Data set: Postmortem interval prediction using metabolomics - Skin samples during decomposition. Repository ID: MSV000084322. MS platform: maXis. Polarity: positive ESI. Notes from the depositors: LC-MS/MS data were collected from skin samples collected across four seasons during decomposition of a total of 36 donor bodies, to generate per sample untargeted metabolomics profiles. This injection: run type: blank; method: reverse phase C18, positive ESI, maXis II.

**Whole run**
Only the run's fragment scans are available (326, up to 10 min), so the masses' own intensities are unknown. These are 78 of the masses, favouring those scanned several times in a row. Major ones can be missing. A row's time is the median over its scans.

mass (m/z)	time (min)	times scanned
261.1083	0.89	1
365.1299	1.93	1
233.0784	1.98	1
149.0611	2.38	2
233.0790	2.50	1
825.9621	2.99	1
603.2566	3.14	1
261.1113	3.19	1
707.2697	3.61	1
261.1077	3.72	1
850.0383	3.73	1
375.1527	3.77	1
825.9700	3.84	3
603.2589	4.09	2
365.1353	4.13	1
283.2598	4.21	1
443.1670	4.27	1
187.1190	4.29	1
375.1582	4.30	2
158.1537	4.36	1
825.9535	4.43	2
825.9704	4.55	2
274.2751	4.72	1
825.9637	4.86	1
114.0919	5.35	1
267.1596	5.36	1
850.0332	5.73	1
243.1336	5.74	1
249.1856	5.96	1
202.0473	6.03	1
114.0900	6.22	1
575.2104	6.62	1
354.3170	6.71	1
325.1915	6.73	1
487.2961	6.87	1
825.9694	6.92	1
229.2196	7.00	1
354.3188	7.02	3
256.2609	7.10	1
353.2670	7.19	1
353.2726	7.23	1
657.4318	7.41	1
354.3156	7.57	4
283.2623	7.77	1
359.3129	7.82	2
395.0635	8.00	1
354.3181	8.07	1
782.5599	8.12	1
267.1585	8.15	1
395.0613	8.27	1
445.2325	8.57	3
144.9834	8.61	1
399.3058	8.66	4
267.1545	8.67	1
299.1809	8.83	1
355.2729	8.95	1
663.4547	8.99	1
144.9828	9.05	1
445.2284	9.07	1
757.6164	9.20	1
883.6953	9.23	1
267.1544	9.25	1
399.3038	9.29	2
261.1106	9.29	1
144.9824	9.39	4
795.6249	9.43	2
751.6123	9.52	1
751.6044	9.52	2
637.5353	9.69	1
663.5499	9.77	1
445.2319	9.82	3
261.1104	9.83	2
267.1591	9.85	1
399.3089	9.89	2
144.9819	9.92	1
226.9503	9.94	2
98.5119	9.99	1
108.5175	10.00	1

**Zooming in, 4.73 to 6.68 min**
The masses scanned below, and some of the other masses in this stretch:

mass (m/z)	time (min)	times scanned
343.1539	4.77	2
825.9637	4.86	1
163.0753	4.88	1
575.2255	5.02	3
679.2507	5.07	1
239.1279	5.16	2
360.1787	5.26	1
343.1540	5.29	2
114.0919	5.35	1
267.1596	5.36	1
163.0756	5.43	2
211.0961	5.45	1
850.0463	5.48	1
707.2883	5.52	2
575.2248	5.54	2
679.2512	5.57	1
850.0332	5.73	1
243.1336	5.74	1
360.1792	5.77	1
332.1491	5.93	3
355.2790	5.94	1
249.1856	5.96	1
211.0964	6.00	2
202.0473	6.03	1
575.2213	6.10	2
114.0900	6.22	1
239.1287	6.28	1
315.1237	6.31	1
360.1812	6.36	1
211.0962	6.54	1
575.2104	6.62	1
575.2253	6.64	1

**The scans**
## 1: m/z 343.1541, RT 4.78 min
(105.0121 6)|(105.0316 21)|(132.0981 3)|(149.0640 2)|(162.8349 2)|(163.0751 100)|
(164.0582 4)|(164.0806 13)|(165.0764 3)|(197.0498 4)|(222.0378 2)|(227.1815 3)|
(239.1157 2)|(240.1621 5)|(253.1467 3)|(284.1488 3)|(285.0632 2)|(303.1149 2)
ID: [M+H]+ of C20H22O5, probably Di(propylene glycol) dibenzoate, CC(COCC(C)OC(=O)c1ccccc1)OC(=O)c1ccccc1. A better scan would help confirm this.
Chance of each structure for C20H22O5 [M+H]+: Di(propylene glycol) dibenzoate, CC(COCC(C)OC(=O)c1ccccc1)OC(=O)c1ccccc1: 0.72 | 2-(2-benzoyloxypropoxy)propyl benzoate, CC(COC(=O)c1ccccc1)OCC(C)OC(=O)c1ccccc1: 0.06 | 3-(3-benzoyloxypropoxy)propyl benzoate, O=C(OCCCOCCCOC(=O)c1ccccc1)c1ccccc1: 0.06 | not listed: 0.16
Assigned peaks: 163.0751 = C10H11O2+

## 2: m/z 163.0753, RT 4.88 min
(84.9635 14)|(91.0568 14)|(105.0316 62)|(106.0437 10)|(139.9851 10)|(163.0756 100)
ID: Ion formula probably C10H11O2+.

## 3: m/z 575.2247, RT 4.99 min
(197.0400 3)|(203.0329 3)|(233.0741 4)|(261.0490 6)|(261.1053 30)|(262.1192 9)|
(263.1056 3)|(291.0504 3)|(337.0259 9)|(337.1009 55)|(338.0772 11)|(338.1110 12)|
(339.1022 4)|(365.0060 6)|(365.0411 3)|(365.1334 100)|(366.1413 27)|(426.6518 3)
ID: C31H36NaO9+; most likely C31H36O9 as [M+Na]+. No structure assigned. A better scan would help confirm this.
Assigned peaks: 365.1334 = C20H22NaO5+

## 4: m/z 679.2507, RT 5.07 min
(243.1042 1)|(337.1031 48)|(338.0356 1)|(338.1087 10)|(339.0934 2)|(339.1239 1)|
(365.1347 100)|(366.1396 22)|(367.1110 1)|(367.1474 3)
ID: Tentative formulas, best first: C40H39O10+, score 0.21.

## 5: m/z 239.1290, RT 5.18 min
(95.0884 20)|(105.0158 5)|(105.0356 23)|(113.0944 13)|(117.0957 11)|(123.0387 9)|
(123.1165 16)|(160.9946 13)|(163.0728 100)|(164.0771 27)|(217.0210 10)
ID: The ion is C13H19O4+. A better scan would help confirm this. Much of the strong signal is not assigned to this ion.

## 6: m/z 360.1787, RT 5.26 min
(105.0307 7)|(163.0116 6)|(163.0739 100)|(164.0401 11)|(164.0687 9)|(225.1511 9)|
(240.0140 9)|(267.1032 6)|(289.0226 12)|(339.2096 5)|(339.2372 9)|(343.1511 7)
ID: Ion formula probably C20H26NO5+. A better scan would help confirm this.
Assigned peaks: 163.0739 = C10H11O2+ | 267.1032 = C17H15O3+ | 343.1511 = C20H23O5+

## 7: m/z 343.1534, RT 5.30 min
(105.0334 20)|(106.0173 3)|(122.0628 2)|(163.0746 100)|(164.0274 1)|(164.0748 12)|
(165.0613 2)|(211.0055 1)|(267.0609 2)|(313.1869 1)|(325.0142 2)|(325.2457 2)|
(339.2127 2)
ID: [M+H]+ of C20H22O5; probably Di(propylene glycol) dibenzoate, CC(COCC(C)OC(=O)c1ccccc1)OC(=O)c1ccccc1 or a near isomer. A better scan would help confirm this.
Chance of each structure for C20H22O5 [M+H]+: Di(propylene glycol) dibenzoate, CC(COCC(C)OC(=O)c1ccccc1)OC(=O)c1ccccc1: 0.44 | 2-(2-benzoyloxypropoxy)propyl benzoate, CC(COC(=O)c1ccccc1)OCC(C)OC(=O)c1ccccc1: 0.08 | 3-(3-benzoyloxypropoxy)propyl benzoate, O=C(OCCCOCCCOC(=O)c1ccccc1)c1ccccc1: 0.06 | not listed: 0.42
Assigned peaks: 105.0334 = C7H5O+ | 163.0746 = C10H11O2+

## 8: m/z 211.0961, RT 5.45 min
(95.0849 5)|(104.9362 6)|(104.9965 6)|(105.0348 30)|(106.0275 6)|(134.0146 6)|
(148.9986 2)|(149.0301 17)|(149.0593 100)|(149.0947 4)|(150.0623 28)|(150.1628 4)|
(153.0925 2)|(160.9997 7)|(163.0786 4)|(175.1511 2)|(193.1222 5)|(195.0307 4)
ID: [M+H]+ of C11H14O4, probably 2-(2-Hydroxyethoxy)ethyl benzoate, O=C(OCCOCCO)c1ccccc1. Likely class: Benzene and substituted derivatives. A better scan would help confirm this.
Chance of each structure for C11H14O4 [M+H]+: 2-(2-Hydroxyethoxy)ethyl benzoate, O=C(OCCOCCO)c1ccccc1: 0.76 | not listed: 0.24
Assigned peaks: 95.0849 = C7H11+ | 105.0348 = C7H5O+ benzoyl | 149.0593 = C9H9O2+ | 149.0947 = C10H13O+

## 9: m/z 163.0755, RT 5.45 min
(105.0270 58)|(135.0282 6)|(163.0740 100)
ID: The ion is C10H11O2+. A better scan would help confirm this.

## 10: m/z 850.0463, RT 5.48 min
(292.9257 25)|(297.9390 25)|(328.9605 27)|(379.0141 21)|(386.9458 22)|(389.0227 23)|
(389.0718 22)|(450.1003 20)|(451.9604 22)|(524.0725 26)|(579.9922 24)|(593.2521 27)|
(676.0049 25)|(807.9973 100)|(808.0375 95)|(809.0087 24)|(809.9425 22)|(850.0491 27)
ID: Precursor loses C2H2O to 808.0375, C3H6 to 807.9973.

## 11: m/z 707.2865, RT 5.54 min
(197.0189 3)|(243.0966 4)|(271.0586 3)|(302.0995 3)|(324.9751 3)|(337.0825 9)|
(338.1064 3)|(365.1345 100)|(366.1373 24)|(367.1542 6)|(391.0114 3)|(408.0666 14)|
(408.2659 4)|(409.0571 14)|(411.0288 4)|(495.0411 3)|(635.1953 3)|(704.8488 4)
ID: Unassigned.

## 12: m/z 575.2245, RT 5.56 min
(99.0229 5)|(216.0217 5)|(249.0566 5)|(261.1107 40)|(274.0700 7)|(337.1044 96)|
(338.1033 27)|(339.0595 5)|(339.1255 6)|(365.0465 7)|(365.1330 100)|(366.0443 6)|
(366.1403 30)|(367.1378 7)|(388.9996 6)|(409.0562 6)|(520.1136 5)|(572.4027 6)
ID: C31H36NaO9+; most likely C31H36O9 as [M+Na]+. No structure assigned.
Assigned peaks: 339.0595 = C20H12NaO4+ | 339.1255 = C20H19O5+ | 365.1330 = C20H22NaO5+

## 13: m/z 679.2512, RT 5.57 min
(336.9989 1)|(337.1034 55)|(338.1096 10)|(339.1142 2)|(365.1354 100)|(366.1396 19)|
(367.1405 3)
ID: C38H40NaO10+; most likely C19H20O5 as [2M+Na]+. No structure assigned. Another ion of the same compound would help confirm this.

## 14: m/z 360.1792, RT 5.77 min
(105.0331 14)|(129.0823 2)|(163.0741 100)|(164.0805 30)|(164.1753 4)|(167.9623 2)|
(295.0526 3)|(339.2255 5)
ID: [M+NH4]+ of C20H22O5; probably Di(propylene glycol) dibenzoate, CC(COCC(C)OC(=O)c1ccccc1)OC(=O)c1ccccc1 or a near isomer. Likely class: Benzene and substituted derivatives. A better scan would help confirm this.
Chance of each structure for C20H22O5 [M+NH4]+: Di(propylene glycol) dibenzoate, CC(COCC(C)OC(=O)c1ccccc1)OC(=O)c1ccccc1: 0.46 | 2-(2-benzoyloxypropoxy)propyl benzoate, CC(COC(=O)c1ccccc1)OCC(C)OC(=O)c1ccccc1: 0.19 | 2-(1-benzoyloxypropan-2-yloxy)propyl benzoate, CC(COC(=O)c1ccccc1)OC(C)COC(=O)c1ccccc1: 0.09 | 3-(3-benzoyloxypropoxy)propyl benzoate, O=C(OCCCOCCCOC(=O)c1ccccc1)c1ccccc1: 0.08 | not listed: 0.18
Assigned peaks: 105.0331 = C7H5O+ | 163.0741 = C10H11O2+

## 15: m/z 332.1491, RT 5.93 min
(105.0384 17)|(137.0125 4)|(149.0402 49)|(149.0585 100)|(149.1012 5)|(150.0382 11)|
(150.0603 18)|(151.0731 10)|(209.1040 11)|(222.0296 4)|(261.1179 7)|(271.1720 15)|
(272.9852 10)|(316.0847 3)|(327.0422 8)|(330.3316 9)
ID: Ion formula probably C18H22NO5+. A better scan would help confirm this.
Assigned peaks: 149.0585 = C9H9O2+ | 150.0382 = C4H8NO5+

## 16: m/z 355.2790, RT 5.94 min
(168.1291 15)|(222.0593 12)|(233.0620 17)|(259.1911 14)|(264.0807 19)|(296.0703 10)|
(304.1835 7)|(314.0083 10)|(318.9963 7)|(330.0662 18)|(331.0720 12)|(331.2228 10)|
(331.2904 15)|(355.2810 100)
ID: Ion formula probably C21H39O4+. A better scan would help confirm this.

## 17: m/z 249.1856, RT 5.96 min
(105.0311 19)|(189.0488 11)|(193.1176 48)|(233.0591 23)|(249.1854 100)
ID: Ion formula probably C16H25O2+. A better scan would help confirm this.

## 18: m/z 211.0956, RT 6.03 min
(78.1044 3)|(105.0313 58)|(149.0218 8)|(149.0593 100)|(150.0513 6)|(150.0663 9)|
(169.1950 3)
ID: [M+H]+ of C11H14O4, probably 2-(2-Hydroxyethoxy)ethyl benzoate, O=C(OCCOCCO)c1ccccc1. Likely class: Benzene and substituted derivatives.
Chance of each structure for C11H14O4 [M+H]+: 2-(2-Hydroxyethoxy)ethyl benzoate, O=C(OCCOCCO)c1ccccc1: 0.75 | not listed: 0.25
Assigned peaks: 149.0218 = C8H5O3+ | 149.0593 = C9H9O2+

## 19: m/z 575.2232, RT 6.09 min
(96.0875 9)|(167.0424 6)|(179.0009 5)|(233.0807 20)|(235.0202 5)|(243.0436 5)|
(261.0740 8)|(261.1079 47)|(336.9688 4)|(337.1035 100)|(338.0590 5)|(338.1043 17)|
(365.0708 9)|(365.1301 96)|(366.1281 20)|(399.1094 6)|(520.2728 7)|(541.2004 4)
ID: C31H36NaO9+; most likely C31H36O9 as [M+Na]+. No structure assigned. A better scan would help confirm this.
Assigned peaks: 261.1079 = C13H18NaO4+

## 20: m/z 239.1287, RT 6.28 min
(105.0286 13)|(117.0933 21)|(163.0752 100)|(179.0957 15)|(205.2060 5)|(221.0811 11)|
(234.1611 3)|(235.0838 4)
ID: C13H19O4+; most likely C13H18O4 as [M+H]+. No structure assigned. Likely class: Benzene and substituted derivatives. A better scan would help confirm this.
Chance of each structure for C13H18O4 [M+H]+: 1-(2-hydroxypropoxy)propan-2-yl benzoate, CC(O)COCC(C)OC(=O)c1ccccc1: 0.29 | 1-(1-hydroxypropan-2-yloxy)propan-2-yl benzoate, CC(CO)OCC(C)OC(=O)c1ccccc1: 0.06 | not listed: 0.65
Assigned peaks: 163.0752 = C10H11O2+

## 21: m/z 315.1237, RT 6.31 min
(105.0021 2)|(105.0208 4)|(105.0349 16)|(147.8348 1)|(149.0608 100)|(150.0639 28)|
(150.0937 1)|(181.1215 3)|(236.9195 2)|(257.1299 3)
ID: [M+H]+ of C18H18O5, probably Diethylene glycol dibenzoate, O=C(OCCOCCOC(=O)c1ccccc1)c1ccccc1.
Chance of each structure for C18H18O5 [M+H]+: Diethylene glycol dibenzoate, O=C(OCCOCCOC(=O)c1ccccc1)c1ccccc1: 0.88 | not listed: 0.12
Assigned peaks: 105.0349 = C7H5O+ benzoyl | 149.0608 = C9H9O2+

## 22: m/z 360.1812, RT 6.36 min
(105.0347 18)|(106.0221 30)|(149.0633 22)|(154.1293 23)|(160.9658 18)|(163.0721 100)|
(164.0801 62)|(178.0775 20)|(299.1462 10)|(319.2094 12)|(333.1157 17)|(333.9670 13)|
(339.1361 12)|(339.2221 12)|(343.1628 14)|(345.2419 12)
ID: The ion is C20H26NO5+. A better scan would help confirm this. Much of the strong signal is not assigned to this ion.

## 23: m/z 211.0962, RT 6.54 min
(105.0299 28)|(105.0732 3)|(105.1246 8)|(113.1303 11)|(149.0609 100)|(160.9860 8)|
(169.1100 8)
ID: Tentatively 2-(2-Hydroxyethoxy)ethyl benzoate, O=C(OCCOCCO)c1ccccc1 (C11H14O4, [M+H]+).
Chance of each structure for C11H14O4 [M+H]+: 2-(2-Hydroxyethoxy)ethyl benzoate, O=C(OCCOCCO)c1ccccc1: 0.65 | not listed: 0.35
Assigned peaks: 149.0609 = C9H9O2+

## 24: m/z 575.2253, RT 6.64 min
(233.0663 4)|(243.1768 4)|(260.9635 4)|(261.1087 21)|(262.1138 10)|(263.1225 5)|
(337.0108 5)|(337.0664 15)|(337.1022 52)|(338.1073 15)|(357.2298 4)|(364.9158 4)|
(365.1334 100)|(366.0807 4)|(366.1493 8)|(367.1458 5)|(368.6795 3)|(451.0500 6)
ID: C31H36NaO9+; most likely C31H36O9 as [M+Na]+. No structure assigned.
Assigned peaks: 233.0663 = C9H13O7+ | 261.1087 = C13H18NaO4+ | 337.0664 = C17H14NaO6+ | 337.1022 = C18H18NaO5+ | 365.1334 = C20H22NaO5+

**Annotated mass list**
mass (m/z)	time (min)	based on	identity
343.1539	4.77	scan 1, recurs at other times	likely Di(propylene glycol) dibenzoate, C20H22O5 [M+H]+, usually a lab contaminant (perhaps background, or a peak's tail)
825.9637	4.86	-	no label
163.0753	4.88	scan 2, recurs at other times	tentatively C10H11O2+ (perhaps background, or a peak's tail)
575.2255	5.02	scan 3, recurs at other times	probably C31H36O9 [M+Na]+ (perhaps background, or a peak's tail)
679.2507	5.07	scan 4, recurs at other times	no label (perhaps background, or a peak's tail)
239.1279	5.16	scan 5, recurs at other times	probably C13H19O4+ (the spectrum may be mixed) (perhaps background, or a peak's tail)
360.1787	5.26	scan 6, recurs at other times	tentatively C20H26NO5+ (perhaps background, or a peak's tail)
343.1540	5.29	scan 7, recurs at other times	likely Di(propylene glycol) dibenzoate or an isomer, C20H22O5 [M+H]+, usually a lab contaminant (perhaps background, or a peak's tail)
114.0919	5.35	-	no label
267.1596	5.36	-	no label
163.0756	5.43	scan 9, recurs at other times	probably C10H11O2+ (perhaps background, or a peak's tail)
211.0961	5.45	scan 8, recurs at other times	likely 2-(2-Hydroxyethoxy)ethyl benzoate, C11H14O4 [M+H]+, usually a lab contaminant (perhaps background, or a peak's tail)
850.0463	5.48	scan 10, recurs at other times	no label (perhaps background, or a peak's tail)
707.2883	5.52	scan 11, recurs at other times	no label (perhaps background, or a peak's tail)
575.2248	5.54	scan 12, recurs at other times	probably C31H36O9 [M+Na]+ (perhaps background, or a peak's tail)
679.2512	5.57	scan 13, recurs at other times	probably C19H20O5 [2M+Na]+ (perhaps background, or a peak's tail)
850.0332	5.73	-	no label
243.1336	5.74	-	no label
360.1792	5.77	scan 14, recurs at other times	likely Di(propylene glycol) dibenzoate or an isomer, C20H22O5 [M+NH4]+, usually a lab contaminant (perhaps background, or a peak's tail)
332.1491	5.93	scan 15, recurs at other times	tentatively C18H22NO5+ (perhaps background, or a peak's tail)
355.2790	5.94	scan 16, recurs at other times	tentatively C21H39O4+ (perhaps background, or a peak's tail)
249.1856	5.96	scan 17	tentatively C16H25O2+
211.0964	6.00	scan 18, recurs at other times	likely 2-(2-Hydroxyethoxy)ethyl benzoate, C11H14O4 [M+H]+, usually a lab contaminant (perhaps background, or a peak's tail)
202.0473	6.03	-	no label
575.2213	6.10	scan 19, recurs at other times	probably C31H36O9 [M+Na]+ (perhaps background, or a peak's tail)
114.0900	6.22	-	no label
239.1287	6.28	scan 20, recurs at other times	probably C13H18O4 [M+H]+ (perhaps background, or a peak's tail)
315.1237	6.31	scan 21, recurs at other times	likely Diethylene glycol dibenzoate, C18H18O5 [M+H]+, usually a lab contaminant (perhaps background, or a peak's tail)
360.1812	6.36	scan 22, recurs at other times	probably C20H26NO5+ (the spectrum may be mixed) (perhaps background, or a peak's tail)
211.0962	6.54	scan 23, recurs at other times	tentatively 2-(2-Hydroxyethoxy)ethyl benzoate, C11H14O4 [M+H]+, usually a lab contaminant (perhaps background, or a peak's tail)
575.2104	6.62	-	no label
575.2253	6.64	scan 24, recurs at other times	probably C31H36O9 [M+Na]+ (perhaps background, or a peak's tail)